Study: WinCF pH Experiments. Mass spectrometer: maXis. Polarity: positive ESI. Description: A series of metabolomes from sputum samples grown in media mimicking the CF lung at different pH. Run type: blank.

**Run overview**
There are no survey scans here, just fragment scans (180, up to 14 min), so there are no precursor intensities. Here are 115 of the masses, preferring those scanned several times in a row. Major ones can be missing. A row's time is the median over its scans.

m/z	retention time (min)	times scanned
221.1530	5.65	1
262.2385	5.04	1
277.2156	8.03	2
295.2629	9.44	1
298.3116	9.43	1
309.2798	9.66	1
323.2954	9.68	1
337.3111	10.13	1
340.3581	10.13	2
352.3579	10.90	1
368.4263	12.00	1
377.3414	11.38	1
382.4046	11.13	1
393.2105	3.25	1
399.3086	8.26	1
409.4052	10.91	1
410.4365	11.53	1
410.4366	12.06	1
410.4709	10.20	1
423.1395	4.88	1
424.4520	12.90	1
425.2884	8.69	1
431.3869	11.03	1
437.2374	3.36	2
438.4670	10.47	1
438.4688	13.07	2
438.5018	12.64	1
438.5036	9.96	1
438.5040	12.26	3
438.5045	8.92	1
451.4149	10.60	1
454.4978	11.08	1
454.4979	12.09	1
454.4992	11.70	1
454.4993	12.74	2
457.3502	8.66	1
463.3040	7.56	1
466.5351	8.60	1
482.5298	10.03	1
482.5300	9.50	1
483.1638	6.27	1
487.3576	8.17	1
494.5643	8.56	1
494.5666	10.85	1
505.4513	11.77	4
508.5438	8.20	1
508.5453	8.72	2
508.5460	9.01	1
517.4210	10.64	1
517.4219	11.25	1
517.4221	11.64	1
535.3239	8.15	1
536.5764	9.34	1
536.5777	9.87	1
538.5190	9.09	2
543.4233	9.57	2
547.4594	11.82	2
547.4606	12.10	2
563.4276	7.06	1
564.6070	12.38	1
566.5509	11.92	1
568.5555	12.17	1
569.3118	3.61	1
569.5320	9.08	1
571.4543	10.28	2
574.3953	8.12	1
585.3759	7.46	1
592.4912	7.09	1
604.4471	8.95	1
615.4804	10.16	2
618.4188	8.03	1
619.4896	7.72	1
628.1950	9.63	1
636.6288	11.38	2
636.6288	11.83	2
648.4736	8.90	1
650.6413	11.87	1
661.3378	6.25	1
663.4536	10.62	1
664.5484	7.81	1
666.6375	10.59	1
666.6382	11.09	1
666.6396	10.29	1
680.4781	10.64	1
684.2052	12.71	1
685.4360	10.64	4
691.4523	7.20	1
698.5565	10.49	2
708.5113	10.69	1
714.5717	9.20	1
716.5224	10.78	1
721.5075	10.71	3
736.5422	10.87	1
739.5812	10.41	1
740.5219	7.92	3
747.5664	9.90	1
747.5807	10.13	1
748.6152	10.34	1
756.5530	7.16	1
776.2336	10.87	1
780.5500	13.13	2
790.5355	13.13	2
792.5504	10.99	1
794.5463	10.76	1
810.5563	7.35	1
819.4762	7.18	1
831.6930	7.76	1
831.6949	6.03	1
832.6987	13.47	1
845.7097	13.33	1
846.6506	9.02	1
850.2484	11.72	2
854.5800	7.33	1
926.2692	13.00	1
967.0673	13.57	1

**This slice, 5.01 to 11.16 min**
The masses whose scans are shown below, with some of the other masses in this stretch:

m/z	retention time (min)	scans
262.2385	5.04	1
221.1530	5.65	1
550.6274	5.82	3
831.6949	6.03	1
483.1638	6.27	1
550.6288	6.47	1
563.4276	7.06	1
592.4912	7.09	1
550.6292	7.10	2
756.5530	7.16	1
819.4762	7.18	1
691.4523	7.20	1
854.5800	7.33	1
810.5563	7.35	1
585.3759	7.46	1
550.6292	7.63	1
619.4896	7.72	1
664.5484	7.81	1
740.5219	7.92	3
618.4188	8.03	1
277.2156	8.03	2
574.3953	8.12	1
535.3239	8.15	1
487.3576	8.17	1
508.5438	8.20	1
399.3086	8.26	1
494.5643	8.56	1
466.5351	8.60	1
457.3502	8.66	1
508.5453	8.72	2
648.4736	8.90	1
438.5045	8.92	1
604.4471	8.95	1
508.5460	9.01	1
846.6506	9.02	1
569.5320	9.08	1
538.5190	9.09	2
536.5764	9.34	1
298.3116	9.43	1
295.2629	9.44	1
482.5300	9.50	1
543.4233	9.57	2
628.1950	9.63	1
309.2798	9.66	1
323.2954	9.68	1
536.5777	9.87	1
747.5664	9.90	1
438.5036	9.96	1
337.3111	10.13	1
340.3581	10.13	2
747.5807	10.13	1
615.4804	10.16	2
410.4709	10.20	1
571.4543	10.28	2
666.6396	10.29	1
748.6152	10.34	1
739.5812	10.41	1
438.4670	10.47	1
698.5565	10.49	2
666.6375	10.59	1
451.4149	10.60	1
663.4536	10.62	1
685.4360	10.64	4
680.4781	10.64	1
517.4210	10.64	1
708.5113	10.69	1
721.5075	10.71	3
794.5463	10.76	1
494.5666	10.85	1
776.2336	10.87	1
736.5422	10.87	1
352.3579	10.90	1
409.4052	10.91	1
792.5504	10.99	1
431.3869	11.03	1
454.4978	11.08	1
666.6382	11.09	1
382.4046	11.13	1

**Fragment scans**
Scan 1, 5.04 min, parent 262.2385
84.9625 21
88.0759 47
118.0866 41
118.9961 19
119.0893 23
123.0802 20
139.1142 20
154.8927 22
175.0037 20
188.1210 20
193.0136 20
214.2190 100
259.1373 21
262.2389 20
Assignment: Low-mass fragments fit 118.0866 C5H12NO2+, 88.0759 C4H10NO+.

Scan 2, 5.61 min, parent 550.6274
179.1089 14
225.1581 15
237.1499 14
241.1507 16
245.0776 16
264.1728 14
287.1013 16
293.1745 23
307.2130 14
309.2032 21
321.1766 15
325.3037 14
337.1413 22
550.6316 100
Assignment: Tentative composition C38H80N+. Much of the strong signal is not assigned to this ion.

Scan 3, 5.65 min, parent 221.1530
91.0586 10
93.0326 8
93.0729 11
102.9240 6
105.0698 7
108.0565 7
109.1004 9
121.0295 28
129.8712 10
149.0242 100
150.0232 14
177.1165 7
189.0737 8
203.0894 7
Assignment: Tentative composition C14H21O2+. Much of the strong signal is not assigned to this ion.

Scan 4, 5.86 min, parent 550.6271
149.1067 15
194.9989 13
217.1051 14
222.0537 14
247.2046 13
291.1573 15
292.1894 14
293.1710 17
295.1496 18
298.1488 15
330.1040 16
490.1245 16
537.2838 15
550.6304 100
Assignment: Tentative composition C38H80N+. Much of the strong signal is not assigned to this ion.

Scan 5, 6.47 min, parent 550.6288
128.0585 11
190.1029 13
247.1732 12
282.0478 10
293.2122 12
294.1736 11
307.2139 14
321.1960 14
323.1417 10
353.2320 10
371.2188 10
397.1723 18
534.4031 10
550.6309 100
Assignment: Tentative composition C38H80N+. Much of the strong signal is not assigned to this ion.

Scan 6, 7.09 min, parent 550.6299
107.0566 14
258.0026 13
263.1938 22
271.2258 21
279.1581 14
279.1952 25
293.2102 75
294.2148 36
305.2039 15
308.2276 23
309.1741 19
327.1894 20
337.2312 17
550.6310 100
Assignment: Tentative composition C38H80N+. This scan alone may not settle the call. Much of the strong signal is not assigned to this ion.

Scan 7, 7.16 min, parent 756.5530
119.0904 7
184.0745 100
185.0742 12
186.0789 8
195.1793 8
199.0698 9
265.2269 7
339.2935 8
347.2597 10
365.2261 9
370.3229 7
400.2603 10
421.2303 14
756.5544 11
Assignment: Lipid: PC 34:3 (C42H78NO8P, [M+H]+).
Fragment ions: 756.5544 = C42H79NO8P+ (precursor); 400.2603 = C21H39NO4P+; 365.2261 = C28H29+

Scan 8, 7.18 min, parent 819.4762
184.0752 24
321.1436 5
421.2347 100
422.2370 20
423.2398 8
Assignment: Composition C36H78NaO14P2+; not identified further. (p = 0.97) Likely class: Organic phosphoric acids and derivatives.

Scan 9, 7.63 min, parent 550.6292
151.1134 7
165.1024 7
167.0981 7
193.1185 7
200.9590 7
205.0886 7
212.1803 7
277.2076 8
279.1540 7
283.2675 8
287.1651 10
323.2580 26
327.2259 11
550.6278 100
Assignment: Tentative composition C38H80N+.

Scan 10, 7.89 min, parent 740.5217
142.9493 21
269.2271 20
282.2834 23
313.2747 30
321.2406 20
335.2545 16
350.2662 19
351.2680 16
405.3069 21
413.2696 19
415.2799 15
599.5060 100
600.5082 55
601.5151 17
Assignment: Fragments are those of a phosphatidylethanolamine. Mass fits PE 36:4, C41H74NO8P, as [M+H]+.
Fragment ions: 601.5151 = C39H69O4+; 600.5082 = C35H71NO4P+; 599.5060 = C39H67O4+; 415.2799 = C19H44O7P+; 413.2696 = C22H40NO4P+•; 351.2680 = C25H35O+; 321.2406 = C20H33O3+; 313.2747 = C19H37O3+; 269.2271 = C20H29+

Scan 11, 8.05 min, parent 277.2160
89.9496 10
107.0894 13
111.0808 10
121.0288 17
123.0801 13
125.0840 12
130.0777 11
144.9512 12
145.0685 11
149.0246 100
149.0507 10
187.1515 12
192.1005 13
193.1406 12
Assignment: Tentative composition C18H29O2+. Much of the strong signal is not assigned to this ion.

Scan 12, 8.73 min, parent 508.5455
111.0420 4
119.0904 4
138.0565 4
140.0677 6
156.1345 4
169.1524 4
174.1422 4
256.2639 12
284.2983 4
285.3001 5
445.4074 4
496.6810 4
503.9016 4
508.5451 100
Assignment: Tentative composition C34H70NO+.

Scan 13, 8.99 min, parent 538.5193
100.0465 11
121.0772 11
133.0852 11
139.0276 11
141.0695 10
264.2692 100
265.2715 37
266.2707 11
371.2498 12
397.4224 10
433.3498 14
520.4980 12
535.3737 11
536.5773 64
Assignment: Tentatively the lipid Cer 34:1;O2 (C34H67NO3, [M+H]+). Much of the strong signal is not assigned to this ion.

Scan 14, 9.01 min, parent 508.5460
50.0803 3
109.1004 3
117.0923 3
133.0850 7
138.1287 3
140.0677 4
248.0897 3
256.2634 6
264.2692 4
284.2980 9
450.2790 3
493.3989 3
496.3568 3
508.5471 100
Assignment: Tentative composition C34H70NO+. This scan alone may not settle the call.

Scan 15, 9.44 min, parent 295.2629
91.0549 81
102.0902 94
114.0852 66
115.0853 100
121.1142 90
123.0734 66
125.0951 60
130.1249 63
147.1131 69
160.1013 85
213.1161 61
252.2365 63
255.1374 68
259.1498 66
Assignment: Tentative composition C19H35O2+. Much of the strong signal is not assigned to this ion.

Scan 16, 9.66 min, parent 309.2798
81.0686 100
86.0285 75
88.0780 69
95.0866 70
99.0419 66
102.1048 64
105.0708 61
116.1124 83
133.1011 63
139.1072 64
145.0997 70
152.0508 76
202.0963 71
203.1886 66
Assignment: Tentative composition C20H37O2+. Much of the strong signal is not assigned to this ion.

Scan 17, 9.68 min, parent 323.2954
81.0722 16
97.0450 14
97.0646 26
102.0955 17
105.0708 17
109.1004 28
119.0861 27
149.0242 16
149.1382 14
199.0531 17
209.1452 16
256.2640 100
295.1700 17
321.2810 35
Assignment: Tentative composition C21H39O2+. The call may need more than this one scan. Much of the strong signal is not assigned to this ion.

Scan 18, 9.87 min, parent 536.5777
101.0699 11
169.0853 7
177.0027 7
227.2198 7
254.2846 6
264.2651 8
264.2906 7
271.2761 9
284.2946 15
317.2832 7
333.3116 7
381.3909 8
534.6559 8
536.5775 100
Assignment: Tentative composition C36H74NO+. This scan alone may not settle the call.

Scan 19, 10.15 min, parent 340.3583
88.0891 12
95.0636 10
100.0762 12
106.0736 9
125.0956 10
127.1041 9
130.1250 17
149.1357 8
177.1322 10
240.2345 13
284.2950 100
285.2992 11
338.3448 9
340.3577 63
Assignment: Likely formula C22H45NO ([M+H]+, ion C22H46NO+). (p = 0.74).
Fragment ions: 340.3577 = C22H46NO+ (precursor); 284.2950 = C18H38NO+; 125.0956 = C8H13O+; 100.0762 = C5H10NO+
Candidates for C22H45NO [M+H]+, with the chance of each: N-butyloctadecanamide, CCCCCCCCCCCCCCCCCC(=O)NCCCC (0.39); none of these (0.61)

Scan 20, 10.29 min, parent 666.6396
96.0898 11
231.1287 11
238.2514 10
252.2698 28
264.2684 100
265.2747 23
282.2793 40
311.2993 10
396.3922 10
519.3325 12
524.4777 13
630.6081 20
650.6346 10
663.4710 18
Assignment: Likely formula C42H83NO4 ([M+H]+, ion C42H84NO4+). (p = 0.78). Likely class: Sphingolipids.
Fragment ions: 282.2793 = C18H36NO+; 264.2684 = C18H34N+; 252.2698 = C17H34N+; 238.2514 = C16H32N+

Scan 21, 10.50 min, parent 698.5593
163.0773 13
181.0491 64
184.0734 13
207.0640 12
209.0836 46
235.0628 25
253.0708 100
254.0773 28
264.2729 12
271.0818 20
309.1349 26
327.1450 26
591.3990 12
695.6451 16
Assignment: Tentative composition C40H76NO8+. This scan alone may not settle the call. (p = 0.51).
Fragment ions: 327.1450 = C16H23O7+; 271.0818 = C12H15O7+; 254.0773 = C12H14O6+•; 253.0708 = C12H13O6+; 209.0836 = C14H11NO+•; 207.0640 = C11H11O4+; 181.0491 = C9H9O4+

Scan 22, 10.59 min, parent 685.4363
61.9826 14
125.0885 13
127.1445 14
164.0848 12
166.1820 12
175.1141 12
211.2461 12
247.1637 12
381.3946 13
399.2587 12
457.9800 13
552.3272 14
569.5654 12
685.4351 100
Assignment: Composition C42H63NaO4P+; not identified further. Another ion of the same compound would help confirm this. Much of the strong signal is not assigned to this ion.

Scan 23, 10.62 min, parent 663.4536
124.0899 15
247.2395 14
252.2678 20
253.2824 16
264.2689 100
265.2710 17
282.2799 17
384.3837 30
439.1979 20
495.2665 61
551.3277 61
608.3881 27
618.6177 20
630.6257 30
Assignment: Composition C42H64O4P+; not identified further. This scan alone may not settle the call. Much of the strong signal is not assigned to this ion.

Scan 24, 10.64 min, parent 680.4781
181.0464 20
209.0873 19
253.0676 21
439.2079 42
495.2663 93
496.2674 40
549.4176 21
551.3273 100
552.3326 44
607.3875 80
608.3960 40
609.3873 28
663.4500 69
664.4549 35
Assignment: Likely Tris(2,4-di-tert-butylphenyl)phosphate, CC(C)(C)c1ccc(OP(=O)(Oc2ccc(C(C)(C)C)cc2C(C)(C)C)Oc2ccc(C(C)(C)C)cc2C(C)(C)C)c(C(C)(C)C)c1 (C42H63O4P, [M+NH4]+). (p = 0.73). Likely class: Organic phosphoric acids and derivatives.
Fragment ions: 663.4500 = C42H64O4P+; 608.3960 = C38H57O4P+•; 607.3875 = C38H56O4P+; 551.3273 = C34H48O4P+; 495.2663 = C30H40O4P+
Candidates for C42H63O4P [M+NH4]+, with the chance of each: Tris(2,4-di-tert-butylphenyl)phosphate, CC(C)(C)c1ccc(OP(=O)(Oc2ccc(C(C)(C)C)cc2C(C)(C)C)Oc2ccc(C(C)(C)C)cc2C(C)(C)C)c(C(C)(C)C)c1 (0.73); none of these (0.27)

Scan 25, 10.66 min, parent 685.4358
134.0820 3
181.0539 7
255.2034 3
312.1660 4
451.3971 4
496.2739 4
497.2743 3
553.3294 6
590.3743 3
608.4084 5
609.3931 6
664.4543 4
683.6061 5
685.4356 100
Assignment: Elutes with scan 24, and together they fit one molecule, C42H63O4P, as [M+NH4]+ there and [M+Na]+ here. So this ion is probably C42H63NaO4P+.

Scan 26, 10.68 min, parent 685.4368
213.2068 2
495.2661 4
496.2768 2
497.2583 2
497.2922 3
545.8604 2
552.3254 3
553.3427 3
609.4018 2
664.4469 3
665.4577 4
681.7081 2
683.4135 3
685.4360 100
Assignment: Comes out with scan 24, and together they fit one molecule, C42H63O4P, as [M+NH4]+ there and [M+Na]+ here. The ion is then C42H63NaO4P+.

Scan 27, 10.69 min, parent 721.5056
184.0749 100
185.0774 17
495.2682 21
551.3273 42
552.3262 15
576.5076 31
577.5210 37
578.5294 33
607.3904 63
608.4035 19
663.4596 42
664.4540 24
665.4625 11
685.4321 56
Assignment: Tentative composition C44H70N2O4P+. Another ion of the same compound would help confirm this. (p = 0.83).
Fragment ions: 607.3904 = C38H56O4P+; 578.5294 = C40H68NO+; 577.5210 = C40H67NO+•; 552.3262 = C33H47NO4P+; 551.3273 = C34H48O4P+; 495.2682 = C30H40O4P+; 184.0749 = C12H10NO+

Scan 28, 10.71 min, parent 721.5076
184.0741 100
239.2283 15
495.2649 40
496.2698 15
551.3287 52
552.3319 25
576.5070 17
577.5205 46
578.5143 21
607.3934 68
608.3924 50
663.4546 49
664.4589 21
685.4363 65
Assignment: Tentative composition C44H70N2O4P+. Another ion of the same compound would help confirm this. (p = 0.78).
Fragment ions: 663.4546 = C42H64O4P+; 577.5205 = C40H67NO+•; 551.3287 = C34H48O4P+; 495.2649 = C30H40O4P+; 184.0741 = C5H15NO4P+

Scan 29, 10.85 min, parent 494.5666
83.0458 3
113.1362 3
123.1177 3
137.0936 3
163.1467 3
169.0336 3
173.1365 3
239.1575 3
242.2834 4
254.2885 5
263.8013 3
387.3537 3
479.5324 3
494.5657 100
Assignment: Tentative composition C34H72N+. This scan alone may not settle the call.

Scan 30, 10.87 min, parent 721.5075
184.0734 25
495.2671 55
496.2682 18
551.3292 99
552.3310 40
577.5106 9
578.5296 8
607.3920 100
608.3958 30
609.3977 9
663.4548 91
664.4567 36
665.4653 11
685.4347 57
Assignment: Tentative composition C44H70N2O4P+. Another ion of the same compound would help confirm this. (p = 0.80).
Fragment ions: 665.4653 = C42H66O4P+; 663.4548 = C42H64O4P+; 607.3920 = C38H56O4P+; 578.5296 = C40H68NO+; 577.5106 = C39H65N2O+; 551.3292 = C34H48O4P+; 495.2671 = C30H40O4P+; 184.0734 = C5H15NO4P+

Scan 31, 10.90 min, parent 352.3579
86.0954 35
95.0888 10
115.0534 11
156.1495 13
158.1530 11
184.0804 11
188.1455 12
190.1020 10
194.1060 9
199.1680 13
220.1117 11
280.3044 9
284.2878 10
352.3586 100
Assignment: Tentative composition C23H46NO+.

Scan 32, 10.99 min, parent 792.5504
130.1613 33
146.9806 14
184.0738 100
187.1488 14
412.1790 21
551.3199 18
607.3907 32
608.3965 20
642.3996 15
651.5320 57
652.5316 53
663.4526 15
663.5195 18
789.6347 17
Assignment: Tentative composition C45H79NO8P+.

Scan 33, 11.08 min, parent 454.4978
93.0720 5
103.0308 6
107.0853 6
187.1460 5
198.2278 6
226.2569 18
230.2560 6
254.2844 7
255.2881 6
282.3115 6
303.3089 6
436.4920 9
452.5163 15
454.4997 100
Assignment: Tentative composition C30H64NO+. This scan alone may not settle the call.

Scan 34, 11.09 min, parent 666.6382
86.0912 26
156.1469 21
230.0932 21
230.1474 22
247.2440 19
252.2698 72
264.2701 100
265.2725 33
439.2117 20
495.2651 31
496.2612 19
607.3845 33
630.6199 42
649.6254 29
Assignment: Tentative composition C42H84NO4+. Much of the strong signal is not assigned to this ion.

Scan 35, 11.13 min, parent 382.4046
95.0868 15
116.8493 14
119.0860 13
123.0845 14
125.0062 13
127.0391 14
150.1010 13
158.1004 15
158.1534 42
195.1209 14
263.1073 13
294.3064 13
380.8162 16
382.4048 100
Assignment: Tentative composition C25H52NO+. Much of the strong signal is not assigned to this ion.

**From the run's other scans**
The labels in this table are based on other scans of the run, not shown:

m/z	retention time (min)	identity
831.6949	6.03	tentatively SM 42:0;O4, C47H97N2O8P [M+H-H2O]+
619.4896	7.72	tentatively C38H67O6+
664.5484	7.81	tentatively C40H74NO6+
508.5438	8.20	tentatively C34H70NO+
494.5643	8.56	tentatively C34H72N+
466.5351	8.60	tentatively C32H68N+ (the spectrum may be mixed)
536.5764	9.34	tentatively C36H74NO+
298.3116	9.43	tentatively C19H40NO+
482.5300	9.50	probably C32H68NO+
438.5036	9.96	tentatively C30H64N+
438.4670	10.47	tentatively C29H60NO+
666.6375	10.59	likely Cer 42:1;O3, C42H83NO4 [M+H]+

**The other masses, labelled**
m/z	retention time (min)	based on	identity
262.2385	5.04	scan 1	not assigned
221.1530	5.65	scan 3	tentatively C14H21O2+ (the spectrum may be mixed)
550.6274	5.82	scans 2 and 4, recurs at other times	tentatively C38H80N+ (the spectrum may be mixed) (perhaps background, or a peak's tail)
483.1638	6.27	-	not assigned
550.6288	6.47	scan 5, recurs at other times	tentatively C38H80N+ (the spectrum may be mixed) (perhaps background, or a peak's tail)
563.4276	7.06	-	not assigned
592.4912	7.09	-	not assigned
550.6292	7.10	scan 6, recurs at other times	tentatively C38H80N+ (the spectrum may be mixed) (perhaps background, or a peak's tail)
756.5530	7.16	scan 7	PC 34:3, C42H78NO8P [M+H]+
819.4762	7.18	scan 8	C36H78NaO14P2+
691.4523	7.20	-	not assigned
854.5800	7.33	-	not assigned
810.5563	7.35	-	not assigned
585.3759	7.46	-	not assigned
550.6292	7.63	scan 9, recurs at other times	tentatively C38H80N+ (perhaps background, or a peak's tail)
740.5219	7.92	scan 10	PE 36:4, C41H74NO8P [M+H]+
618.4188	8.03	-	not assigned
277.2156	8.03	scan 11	tentatively C18H29O2+ (the spectrum may be mixed)
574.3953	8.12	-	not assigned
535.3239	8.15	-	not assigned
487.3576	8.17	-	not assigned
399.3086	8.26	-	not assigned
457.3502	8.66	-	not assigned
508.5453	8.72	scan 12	tentatively C34H70NO+
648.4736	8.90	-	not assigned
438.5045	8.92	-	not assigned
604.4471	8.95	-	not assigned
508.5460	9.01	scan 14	tentatively C34H70NO+
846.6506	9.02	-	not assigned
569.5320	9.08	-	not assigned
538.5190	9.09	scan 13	tentatively Cer 34:1;O2, C34H67NO3 [M+H]+ (the spectrum may be mixed)
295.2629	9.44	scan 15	tentatively C19H35O2+ (the spectrum may be mixed)
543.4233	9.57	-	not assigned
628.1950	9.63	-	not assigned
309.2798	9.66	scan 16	tentatively C20H37O2+ (the spectrum may be mixed)
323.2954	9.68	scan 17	tentatively C21H39O2+ (the spectrum may be mixed)
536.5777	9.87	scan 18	tentatively C36H74NO+
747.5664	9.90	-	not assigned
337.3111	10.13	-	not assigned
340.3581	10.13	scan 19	probably C22H45NO [M+H]+
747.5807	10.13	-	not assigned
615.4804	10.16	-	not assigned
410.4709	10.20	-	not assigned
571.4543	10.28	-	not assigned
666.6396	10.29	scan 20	probably C42H83NO4 [M+H]+
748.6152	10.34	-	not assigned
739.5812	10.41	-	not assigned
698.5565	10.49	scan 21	tentatively C40H76NO8+
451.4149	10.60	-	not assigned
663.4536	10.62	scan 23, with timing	probably [M+H]+ of the molecule that gives 680.4781 (likely Tris(2,4-di-tert-butylphenyl)phosphate), usually a lab contaminant
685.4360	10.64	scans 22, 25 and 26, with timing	probably [M+Na]+ of the molecule that gives 680.4781 (likely Tris(2,4-di-tert-butylphenyl)phosphate), usually a lab contaminant
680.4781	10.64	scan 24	likely Tris(2,4-di-tert-butylphenyl)phosphate, C42H63O4P [M+NH4]+, usually a lab contaminant
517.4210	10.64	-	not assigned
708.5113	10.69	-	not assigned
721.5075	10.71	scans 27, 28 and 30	tentatively C44H70N2O4P+
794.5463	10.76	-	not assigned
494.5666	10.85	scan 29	tentatively C34H72N+
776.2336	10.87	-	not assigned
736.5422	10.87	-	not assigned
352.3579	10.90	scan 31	tentatively C23H46NO+
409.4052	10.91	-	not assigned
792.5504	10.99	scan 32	tentatively C45H79NO8P+
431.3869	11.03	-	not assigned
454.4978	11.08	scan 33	tentatively C30H64NO+
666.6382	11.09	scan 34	tentatively C42H84NO4+ (the spectrum may be mixed)
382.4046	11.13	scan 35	tentatively C25H52NO+ (the spectrum may be mixed)

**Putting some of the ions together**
- At 10.64 min, 3 masses probably come from one molecule, likely Tris(2,4-di-tert-butylphenyl)phosphate (C42H63O4P), usually a lab contaminant: 680.4781 [M+NH4]+, 663.4536 [M+H]+ and 685.4360 [M+Na]+.